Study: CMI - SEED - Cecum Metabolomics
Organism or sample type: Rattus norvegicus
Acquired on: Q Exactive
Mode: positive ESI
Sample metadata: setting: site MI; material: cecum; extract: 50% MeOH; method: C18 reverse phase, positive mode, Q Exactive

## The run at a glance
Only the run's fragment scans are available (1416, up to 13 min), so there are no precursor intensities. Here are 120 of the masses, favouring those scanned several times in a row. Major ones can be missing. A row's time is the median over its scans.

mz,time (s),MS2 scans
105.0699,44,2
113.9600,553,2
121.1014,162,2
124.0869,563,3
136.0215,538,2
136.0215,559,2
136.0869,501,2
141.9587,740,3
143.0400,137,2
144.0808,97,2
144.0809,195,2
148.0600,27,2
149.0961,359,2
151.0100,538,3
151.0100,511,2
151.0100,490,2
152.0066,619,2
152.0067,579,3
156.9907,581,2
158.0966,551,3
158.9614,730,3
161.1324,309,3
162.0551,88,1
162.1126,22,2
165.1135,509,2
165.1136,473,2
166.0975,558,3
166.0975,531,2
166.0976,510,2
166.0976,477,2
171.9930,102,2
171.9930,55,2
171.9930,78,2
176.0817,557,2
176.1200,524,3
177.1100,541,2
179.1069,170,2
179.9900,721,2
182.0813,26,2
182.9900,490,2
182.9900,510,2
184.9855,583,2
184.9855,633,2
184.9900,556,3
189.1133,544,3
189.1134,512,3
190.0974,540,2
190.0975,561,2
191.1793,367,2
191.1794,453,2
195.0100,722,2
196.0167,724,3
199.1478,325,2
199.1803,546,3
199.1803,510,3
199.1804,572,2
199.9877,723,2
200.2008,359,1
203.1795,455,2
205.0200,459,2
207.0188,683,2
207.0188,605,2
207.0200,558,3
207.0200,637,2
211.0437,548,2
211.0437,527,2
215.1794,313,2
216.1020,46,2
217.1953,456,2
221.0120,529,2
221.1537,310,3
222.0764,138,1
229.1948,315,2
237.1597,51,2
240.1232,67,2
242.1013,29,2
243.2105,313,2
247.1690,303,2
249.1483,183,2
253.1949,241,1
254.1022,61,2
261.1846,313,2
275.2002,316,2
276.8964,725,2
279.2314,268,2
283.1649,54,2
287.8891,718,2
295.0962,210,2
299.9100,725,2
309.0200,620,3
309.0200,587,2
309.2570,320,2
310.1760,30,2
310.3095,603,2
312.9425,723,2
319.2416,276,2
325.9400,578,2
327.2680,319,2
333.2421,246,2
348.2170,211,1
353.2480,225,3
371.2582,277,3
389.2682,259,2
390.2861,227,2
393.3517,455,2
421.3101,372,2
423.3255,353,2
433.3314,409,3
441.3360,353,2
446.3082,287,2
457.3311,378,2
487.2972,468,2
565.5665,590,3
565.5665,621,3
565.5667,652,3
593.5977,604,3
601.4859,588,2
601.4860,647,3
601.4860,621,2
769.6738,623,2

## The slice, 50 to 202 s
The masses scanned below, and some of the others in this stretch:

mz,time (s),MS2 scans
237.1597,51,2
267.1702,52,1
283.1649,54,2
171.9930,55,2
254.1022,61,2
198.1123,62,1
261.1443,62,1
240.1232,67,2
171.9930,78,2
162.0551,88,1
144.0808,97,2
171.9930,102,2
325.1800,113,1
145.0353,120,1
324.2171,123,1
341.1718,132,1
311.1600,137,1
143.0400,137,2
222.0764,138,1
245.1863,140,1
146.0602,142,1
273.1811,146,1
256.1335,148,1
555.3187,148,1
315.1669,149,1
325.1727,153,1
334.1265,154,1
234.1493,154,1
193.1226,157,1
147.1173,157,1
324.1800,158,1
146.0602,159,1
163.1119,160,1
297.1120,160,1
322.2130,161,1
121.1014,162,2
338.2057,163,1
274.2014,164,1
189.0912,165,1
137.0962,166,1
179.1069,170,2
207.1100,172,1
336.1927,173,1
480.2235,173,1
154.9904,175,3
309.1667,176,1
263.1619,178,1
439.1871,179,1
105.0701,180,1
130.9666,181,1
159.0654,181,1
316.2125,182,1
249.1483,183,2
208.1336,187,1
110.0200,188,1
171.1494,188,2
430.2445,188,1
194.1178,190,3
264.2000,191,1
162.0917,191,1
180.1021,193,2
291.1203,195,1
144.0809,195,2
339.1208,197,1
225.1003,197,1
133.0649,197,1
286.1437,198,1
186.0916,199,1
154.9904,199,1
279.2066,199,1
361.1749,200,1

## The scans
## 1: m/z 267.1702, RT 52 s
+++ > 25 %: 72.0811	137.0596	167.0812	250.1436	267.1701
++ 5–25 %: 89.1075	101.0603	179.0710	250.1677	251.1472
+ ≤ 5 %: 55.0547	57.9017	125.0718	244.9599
Likely COc1cc(CCC(=O)NCCCCN)ccc1O (C14H22N2O3, [M+H]+). Estimated probability 0.75. Class: Phenols.
Fragment ions:
  267.1701 = precursor
  250.1436 = C14H20NO3+ (NH3 lost)
  179.0710 = C10H11O3+ from *C(=O)CCc1ccc(O)c(OC)c1
  167.0812 = C8H11N2O2+
  137.0596 = C8H9O2+ from *Cc1ccc(O)c(OC)c1
  101.0603 = C5H9O2+
  89.1075 = C4H13N2+ from *NCCCCN
  72.0811 = C4H10N+ from *CCCCN
  55.0547 = C4H7+
Possible structures for C14H22N2O3 [M+H]+ (probability):
  COc1cc(CCC(=O)NCCCCN)ccc1O (75%)
  other (25%)

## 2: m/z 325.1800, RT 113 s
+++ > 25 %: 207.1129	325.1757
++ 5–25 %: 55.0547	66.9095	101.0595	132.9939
Small ions: 101.0595 C5H9O2+, 55.0547 C4H7+.

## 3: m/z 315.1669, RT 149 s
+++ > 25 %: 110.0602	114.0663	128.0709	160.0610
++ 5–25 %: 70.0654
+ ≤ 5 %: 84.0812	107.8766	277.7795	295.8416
Small ions: 128.0709 C6H10NO2+, 114.0663 C4H8N3O+, 110.0602 C6H8NO+, 70.0654 C4H8N+. Formula candidates: C13H23N4O5+ 0.10.

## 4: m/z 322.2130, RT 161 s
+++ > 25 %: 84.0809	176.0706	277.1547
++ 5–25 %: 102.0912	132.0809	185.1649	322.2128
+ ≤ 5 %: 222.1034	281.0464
Precursor loses C2H7N to 277.1547. Formula candidates: C17H28N3O3+ 0.61. Top candidate: [M+H]+ of C17H27N3O3. Assuming C17H28N3O3+: fragments: 277.1547 C15H21N2O3+, 185.1649 C10H21N2O+, 176.0706 C10H10NO2+, 132.0809 C9H10N+, 102.0912 C5H12NO+, 84.0809 C5H10N+.

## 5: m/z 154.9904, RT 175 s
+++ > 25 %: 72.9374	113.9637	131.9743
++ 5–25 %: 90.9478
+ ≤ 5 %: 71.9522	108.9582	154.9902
Likely inorganic or metal-containing ion. Estimated probability 0.80.

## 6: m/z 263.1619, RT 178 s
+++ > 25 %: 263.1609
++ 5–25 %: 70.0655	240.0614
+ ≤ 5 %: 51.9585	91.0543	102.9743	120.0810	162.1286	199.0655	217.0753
Small ions: 70.0655 C4H8N+. Commonly read as 70.0655 (proline immonium), though other structures fit.

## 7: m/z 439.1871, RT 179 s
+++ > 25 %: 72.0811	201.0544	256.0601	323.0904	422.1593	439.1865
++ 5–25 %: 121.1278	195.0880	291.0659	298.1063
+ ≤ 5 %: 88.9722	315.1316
C24H27N2O6+; most likely C24H26N2O6 as [M+H]+. No structure assigned. Estimated probability 0.85.
Fragment ions:
  439.1865 = precursor
  422.1593 = C24H24NO6+ (NH3 lost)
  323.0904 = C19H15O5+
  298.1063 = C17H16NO4+
  291.0659 = C18H11O4+
  256.0601 = C14H10NO4+
  201.0544 = C12H9O3+
  72.0811 = C4H10N+

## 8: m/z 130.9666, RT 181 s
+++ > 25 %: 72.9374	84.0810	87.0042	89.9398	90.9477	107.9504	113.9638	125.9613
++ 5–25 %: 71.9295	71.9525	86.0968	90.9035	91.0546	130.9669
Likely inorganic or metal-containing ion. Estimated probability 0.80.

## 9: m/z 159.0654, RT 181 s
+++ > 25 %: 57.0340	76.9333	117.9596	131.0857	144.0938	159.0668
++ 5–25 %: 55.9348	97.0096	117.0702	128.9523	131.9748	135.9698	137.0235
Likely inorganic or metal-containing ion. A better scan would help confirm this. Estimated probability 0.78.

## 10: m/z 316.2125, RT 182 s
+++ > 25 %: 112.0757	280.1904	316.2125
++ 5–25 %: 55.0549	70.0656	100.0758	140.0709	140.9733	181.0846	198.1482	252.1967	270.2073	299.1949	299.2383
C16H30NO5+; most likely C16H29NO5 as [M+H]+. No structure assigned. Estimated probability 0.82.
Fragment ions:
  316.2125 = precursor
  280.1904 = C16H26NO3+ (2 H2O lost)
  270.2073 = C15H28NO3+ (CH2O2 lost)
  252.1967 = C15H26NO2+ (CH2O2 + H2O lost)
  198.1482 = C11H20NO2+
  140.0709 = C7H10NO2+
  112.0757 = C6H10NO+
  100.0758 = C5H10NO+
  70.0656 = C4H8N+
  55.0549 = C4H7+

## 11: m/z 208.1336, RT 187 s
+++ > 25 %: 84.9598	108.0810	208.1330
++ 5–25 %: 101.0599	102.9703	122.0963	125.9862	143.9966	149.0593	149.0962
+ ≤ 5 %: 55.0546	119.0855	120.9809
The ion is C12H18NO2+. A better scan would help confirm this. Much of the strong signal is not assigned to this ion.

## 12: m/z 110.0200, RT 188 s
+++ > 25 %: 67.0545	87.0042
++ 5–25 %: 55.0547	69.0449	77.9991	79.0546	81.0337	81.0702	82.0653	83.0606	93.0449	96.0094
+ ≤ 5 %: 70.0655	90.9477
Likely inorganic or metal-containing ion. A better scan would help confirm this. Estimated probability 0.90.

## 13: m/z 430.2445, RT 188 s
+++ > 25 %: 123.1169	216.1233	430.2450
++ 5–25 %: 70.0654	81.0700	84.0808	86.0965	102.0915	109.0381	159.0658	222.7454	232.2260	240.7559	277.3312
Likely COC(=O)CCC(=O)OCCN1C(C)(C)CC(OC(=O)CCC(=O)OC)CC1(C)C (C21H35NO8, [M+H]+). Estimated probability 0.74.
Fragment ions:
  430.2450 = precursor
  216.1233 = C10H18NO4+
  159.0658 = C7H11O4+ from *CCOC(=O)CCC(=O)OC
  123.1169 = C9H15+
  102.0915 = C5H12NO+
  86.0965 = C5H12N+
  84.0808 = C5H10N+ tetrahydropyridinium (piperidine type)
  81.0700 = C6H9+
  70.0654 = C4H8N+
Possible structures for C21H35NO8 [M+H]+ (probability):
  COC(=O)CCC(=O)OCCN1C(C)(C)CC(OC(=O)CCC(=O)OC)CC1(C)C (74%)
  other (26%)

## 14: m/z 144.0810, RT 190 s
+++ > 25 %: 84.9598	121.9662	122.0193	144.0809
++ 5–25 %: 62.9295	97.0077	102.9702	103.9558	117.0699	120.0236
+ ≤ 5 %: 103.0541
The ion is C10H10N+. This ion alone may not settle the call. Much of the strong signal is not assigned to this ion.

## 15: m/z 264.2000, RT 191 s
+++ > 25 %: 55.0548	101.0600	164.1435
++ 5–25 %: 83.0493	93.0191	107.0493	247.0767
Small ions: 55.0548 C4H7+. Formula candidates: C13H30NO2S+ 0.24.

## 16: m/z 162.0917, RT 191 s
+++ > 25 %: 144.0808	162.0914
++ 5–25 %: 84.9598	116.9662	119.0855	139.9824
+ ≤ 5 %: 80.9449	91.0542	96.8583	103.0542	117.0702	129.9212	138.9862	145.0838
Likely Indole-3-ethanol, OCCc1c[nH]c2ccccc12 (C10H11NO, [M+H]+). Estimated probability 0.72. Class: Indoles and derivatives.
Fragment ions:
  162.0914 = precursor
  144.0808 = C10H10N+ (H2O lost)
  119.0855 = C9H11+ (HNCO lost)
  91.0542 = C7H7+ (C3H5NO lost)
Possible structures for C10H11NO [M+H]+ (probability):
  Indole-3-ethanol, OCCc1c[nH]c2ccccc12 (72%)
  other (28%)

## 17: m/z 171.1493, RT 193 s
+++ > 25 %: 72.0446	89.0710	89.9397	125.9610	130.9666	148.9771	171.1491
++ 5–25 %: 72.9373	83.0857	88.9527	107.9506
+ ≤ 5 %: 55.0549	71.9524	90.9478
Ion formula probably C9H19N2O+. Much of the strong signal is not assigned to this ion.

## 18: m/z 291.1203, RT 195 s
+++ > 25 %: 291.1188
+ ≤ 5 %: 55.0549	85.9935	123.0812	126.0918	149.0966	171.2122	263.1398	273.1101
Ion formula probably C14H20NaO5+. Estimated probability 0.81.
Fragment ions:
  291.1188 = precursor
  273.1101 = C14H18NaO4+ (H2O lost)
  149.0966 = C10H13O+
  123.0812 = C8H11O+
  55.0549 = C4H7+

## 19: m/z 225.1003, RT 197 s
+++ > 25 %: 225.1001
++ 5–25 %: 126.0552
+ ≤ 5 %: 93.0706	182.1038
Ion formula probably C12H14N2NaO+. This ion alone may not settle the call.

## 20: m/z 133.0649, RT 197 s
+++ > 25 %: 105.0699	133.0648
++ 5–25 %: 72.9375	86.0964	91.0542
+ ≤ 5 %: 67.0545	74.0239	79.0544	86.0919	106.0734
Precursor loses CO to 105.0699, C2H2O to 91.0542. Small ions: 105.0699 C8H9+, 91.0542 C7H7+, 86.0964 C5H12N+. Commonly read as 91.0542 (benzyl or tropylium), 86.0964 (leucine or isoleucine immonium), though other structures fit.

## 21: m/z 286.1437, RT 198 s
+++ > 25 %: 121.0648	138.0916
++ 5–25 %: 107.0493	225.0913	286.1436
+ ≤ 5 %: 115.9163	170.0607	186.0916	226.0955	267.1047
Likely 3-(4-hydroxyphenyl)-N-[2-(4-hydroxyphenyl)ethyl]propanamide, O=C(CCc1ccc(O)cc1)NCCc1ccc(O)cc1 (C17H19NO3, [M+H]+). Estimated probability 0.72. Class: Phenols.
Fragment ions:
  286.1436 = precursor
  225.0913 = C15H13O2+ (C2H7NO lost)
  138.0916 = C8H12NO+ from *NCCc1ccc(O)cc1
  121.0648 = C8H9O+ from *CCc1ccc(O)cc1
  107.0493 = C7H7O+ hydroxybenzyl
Possible structures for C17H19NO3 [M+H]+ (probability):
  3-(4-hydroxyphenyl)-N-[2-(4-hydroxyphenyl)ethyl]propanamide, O=C(CCc1ccc(O)cc1)NCCc1ccc(O)cc1 (72%)
  other (28%)

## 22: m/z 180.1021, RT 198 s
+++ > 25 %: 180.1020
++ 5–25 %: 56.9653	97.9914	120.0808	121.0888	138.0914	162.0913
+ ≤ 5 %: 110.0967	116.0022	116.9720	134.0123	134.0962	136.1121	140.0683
The ion is C10H14NO2+. Estimated probability 0.99.
Fragment ions:
  180.1020 = precursor
  162.0913 = C10H12NO+ (H2O lost)
  138.0914 = C8H12NO+ (C2H2O lost)
  136.1121 = C9H14N+ (CO2 lost)
  134.0962 = C9H12N+ (CH2O2 lost)
  121.0888 = C8H11N+•
  120.0808 = C8H10N+ (C2H4O2 lost)
  110.0967 = C7H12N+ (C3H2O2 lost)

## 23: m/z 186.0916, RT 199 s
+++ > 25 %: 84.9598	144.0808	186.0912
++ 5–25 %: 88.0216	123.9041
The ion is C12H12NO+. A better scan would help confirm this.

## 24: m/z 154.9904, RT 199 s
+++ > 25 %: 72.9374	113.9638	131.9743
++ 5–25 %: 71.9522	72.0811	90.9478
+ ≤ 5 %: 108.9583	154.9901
Likely inorganic or metal-containing ion. Estimated probability 0.80.

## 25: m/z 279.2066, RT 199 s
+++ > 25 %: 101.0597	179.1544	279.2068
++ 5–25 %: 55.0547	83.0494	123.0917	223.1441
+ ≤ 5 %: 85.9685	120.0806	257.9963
Ion formula probably C16H27N2O2+. Estimated probability 0.87.
Fragment ions:
  279.2068 = precursor
  223.1441 = C12H19N2O2+ (C4H8 lost)
  179.1544 = C11H19N2+
  123.0917 = C7H11N2+
  120.0806 = C8H10N+
  101.0597 = C5H9O2+
  83.0494 = C5H7O+
  55.0547 = C4H7+

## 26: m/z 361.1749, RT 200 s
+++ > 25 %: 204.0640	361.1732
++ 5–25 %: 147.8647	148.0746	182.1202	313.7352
Ion formula probably C17H26N2NaO5+. A better scan would help confirm this. Estimated probability 0.61.
Fragment ions:
  361.1732 = precursor
  204.0640 = C9H11NNaO3+

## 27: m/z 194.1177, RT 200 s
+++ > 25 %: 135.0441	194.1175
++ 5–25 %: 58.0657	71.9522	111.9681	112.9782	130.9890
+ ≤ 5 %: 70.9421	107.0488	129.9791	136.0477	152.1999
C11H16NO2+; most likely C11H16NO2 as [M]+. No structure assigned. Estimated probability 0.81.
Fragment ions:
  194.1175 = precursor
  135.0441 = C8H7O2+ (C3H9N lost)
  107.0488 = C7H7O+ (C4H9NO lost)
  58.0657 = C3H8N+
Possible structures for C11H16NO2 [M]+ (probability):
  (4-carboxyphenyl)methyl-trimethylazanium, C[N+](C)(C)Cc1ccc(C(=O)O)cc1 (48%)
  (3-carboxyphenyl)methyl-trimethylazanium, C[N+](C)(C)Cc1cccc(C(=O)O)c1 (3%)
  other (49%)

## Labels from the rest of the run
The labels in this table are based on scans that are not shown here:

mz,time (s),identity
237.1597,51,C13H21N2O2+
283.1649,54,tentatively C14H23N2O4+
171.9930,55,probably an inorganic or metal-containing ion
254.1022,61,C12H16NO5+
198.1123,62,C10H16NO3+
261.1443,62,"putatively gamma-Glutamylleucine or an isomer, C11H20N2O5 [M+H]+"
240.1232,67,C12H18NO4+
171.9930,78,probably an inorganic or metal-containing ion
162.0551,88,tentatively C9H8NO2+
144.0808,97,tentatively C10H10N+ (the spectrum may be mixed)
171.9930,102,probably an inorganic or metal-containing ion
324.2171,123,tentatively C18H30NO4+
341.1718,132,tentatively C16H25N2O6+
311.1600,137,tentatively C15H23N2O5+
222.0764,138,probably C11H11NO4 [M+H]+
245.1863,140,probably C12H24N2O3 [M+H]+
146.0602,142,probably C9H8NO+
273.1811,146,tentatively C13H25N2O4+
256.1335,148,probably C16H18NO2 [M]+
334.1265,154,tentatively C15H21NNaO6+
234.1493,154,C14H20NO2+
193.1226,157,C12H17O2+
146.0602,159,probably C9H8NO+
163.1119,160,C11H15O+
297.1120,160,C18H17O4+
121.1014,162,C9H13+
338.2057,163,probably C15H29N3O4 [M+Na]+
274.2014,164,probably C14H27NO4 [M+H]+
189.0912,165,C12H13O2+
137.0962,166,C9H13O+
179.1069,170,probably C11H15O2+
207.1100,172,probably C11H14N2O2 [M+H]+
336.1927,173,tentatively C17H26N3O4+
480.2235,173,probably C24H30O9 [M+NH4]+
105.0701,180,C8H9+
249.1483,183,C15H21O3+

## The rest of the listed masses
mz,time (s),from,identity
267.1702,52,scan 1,"likely COc1cc(CCC(=O)NCCCCN)ccc1O, C14H22N2O3 [M+H]+"
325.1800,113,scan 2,unassigned
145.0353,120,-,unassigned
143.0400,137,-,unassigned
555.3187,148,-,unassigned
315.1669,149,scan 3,unassigned
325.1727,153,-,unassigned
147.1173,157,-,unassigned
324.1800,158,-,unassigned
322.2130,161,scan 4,unassigned
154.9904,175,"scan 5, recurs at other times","probably an inorganic or metal-containing ion (perhaps background, or a peak's tail)"
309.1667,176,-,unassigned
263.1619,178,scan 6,unassigned
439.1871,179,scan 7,probably C24H26N2O6 [M+H]+
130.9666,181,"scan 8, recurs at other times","probably an inorganic or metal-containing ion (perhaps background, or a peak's tail)"
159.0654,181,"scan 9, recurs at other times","probably an inorganic or metal-containing ion (perhaps background, or a peak's tail)"
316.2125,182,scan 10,probably C16H29NO5 [M+H]+
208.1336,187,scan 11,probably C12H18NO2+ (the spectrum may be mixed)
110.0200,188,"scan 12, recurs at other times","probably an inorganic or metal-containing ion (perhaps background, or a peak's tail)"
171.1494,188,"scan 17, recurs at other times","tentatively C9H19N2O+ (the spectrum may be mixed) (perhaps background, or a peak's tail)"
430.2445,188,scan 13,"likely COC(=O)CCC(=O)OCCN1C(C)(C)CC(OC(=O)CCC(=O)OC)CC1(C)C, C21H35NO8 [M+H]+, usually a lab contaminant"
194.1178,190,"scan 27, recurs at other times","probably C11H16NO2 [M]+ (perhaps background, or a peak's tail)"
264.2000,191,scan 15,unassigned
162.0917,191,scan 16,"likely Indole-3-ethanol, C10H11NO [M+H]+"
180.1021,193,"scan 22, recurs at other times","C10H14NO2+ (perhaps background, or a peak's tail)"
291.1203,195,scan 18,tentatively C14H20NaO5+
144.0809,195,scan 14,probably C10H10N+ (the spectrum may be mixed)
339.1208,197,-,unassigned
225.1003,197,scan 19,tentatively C12H14N2NaO+
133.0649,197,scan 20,unassigned
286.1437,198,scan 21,"likely 3-(4-hydroxyphenyl)-N-[2-(4-hydroxyphenyl)ethyl]propanamide, C17H19NO3 [M+H]+"
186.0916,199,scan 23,probably C12H12NO+
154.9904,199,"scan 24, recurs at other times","probably an inorganic or metal-containing ion (perhaps background, or a peak's tail)"
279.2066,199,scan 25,tentatively C16H27N2O2+
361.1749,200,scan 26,tentatively C17H26N2NaO5+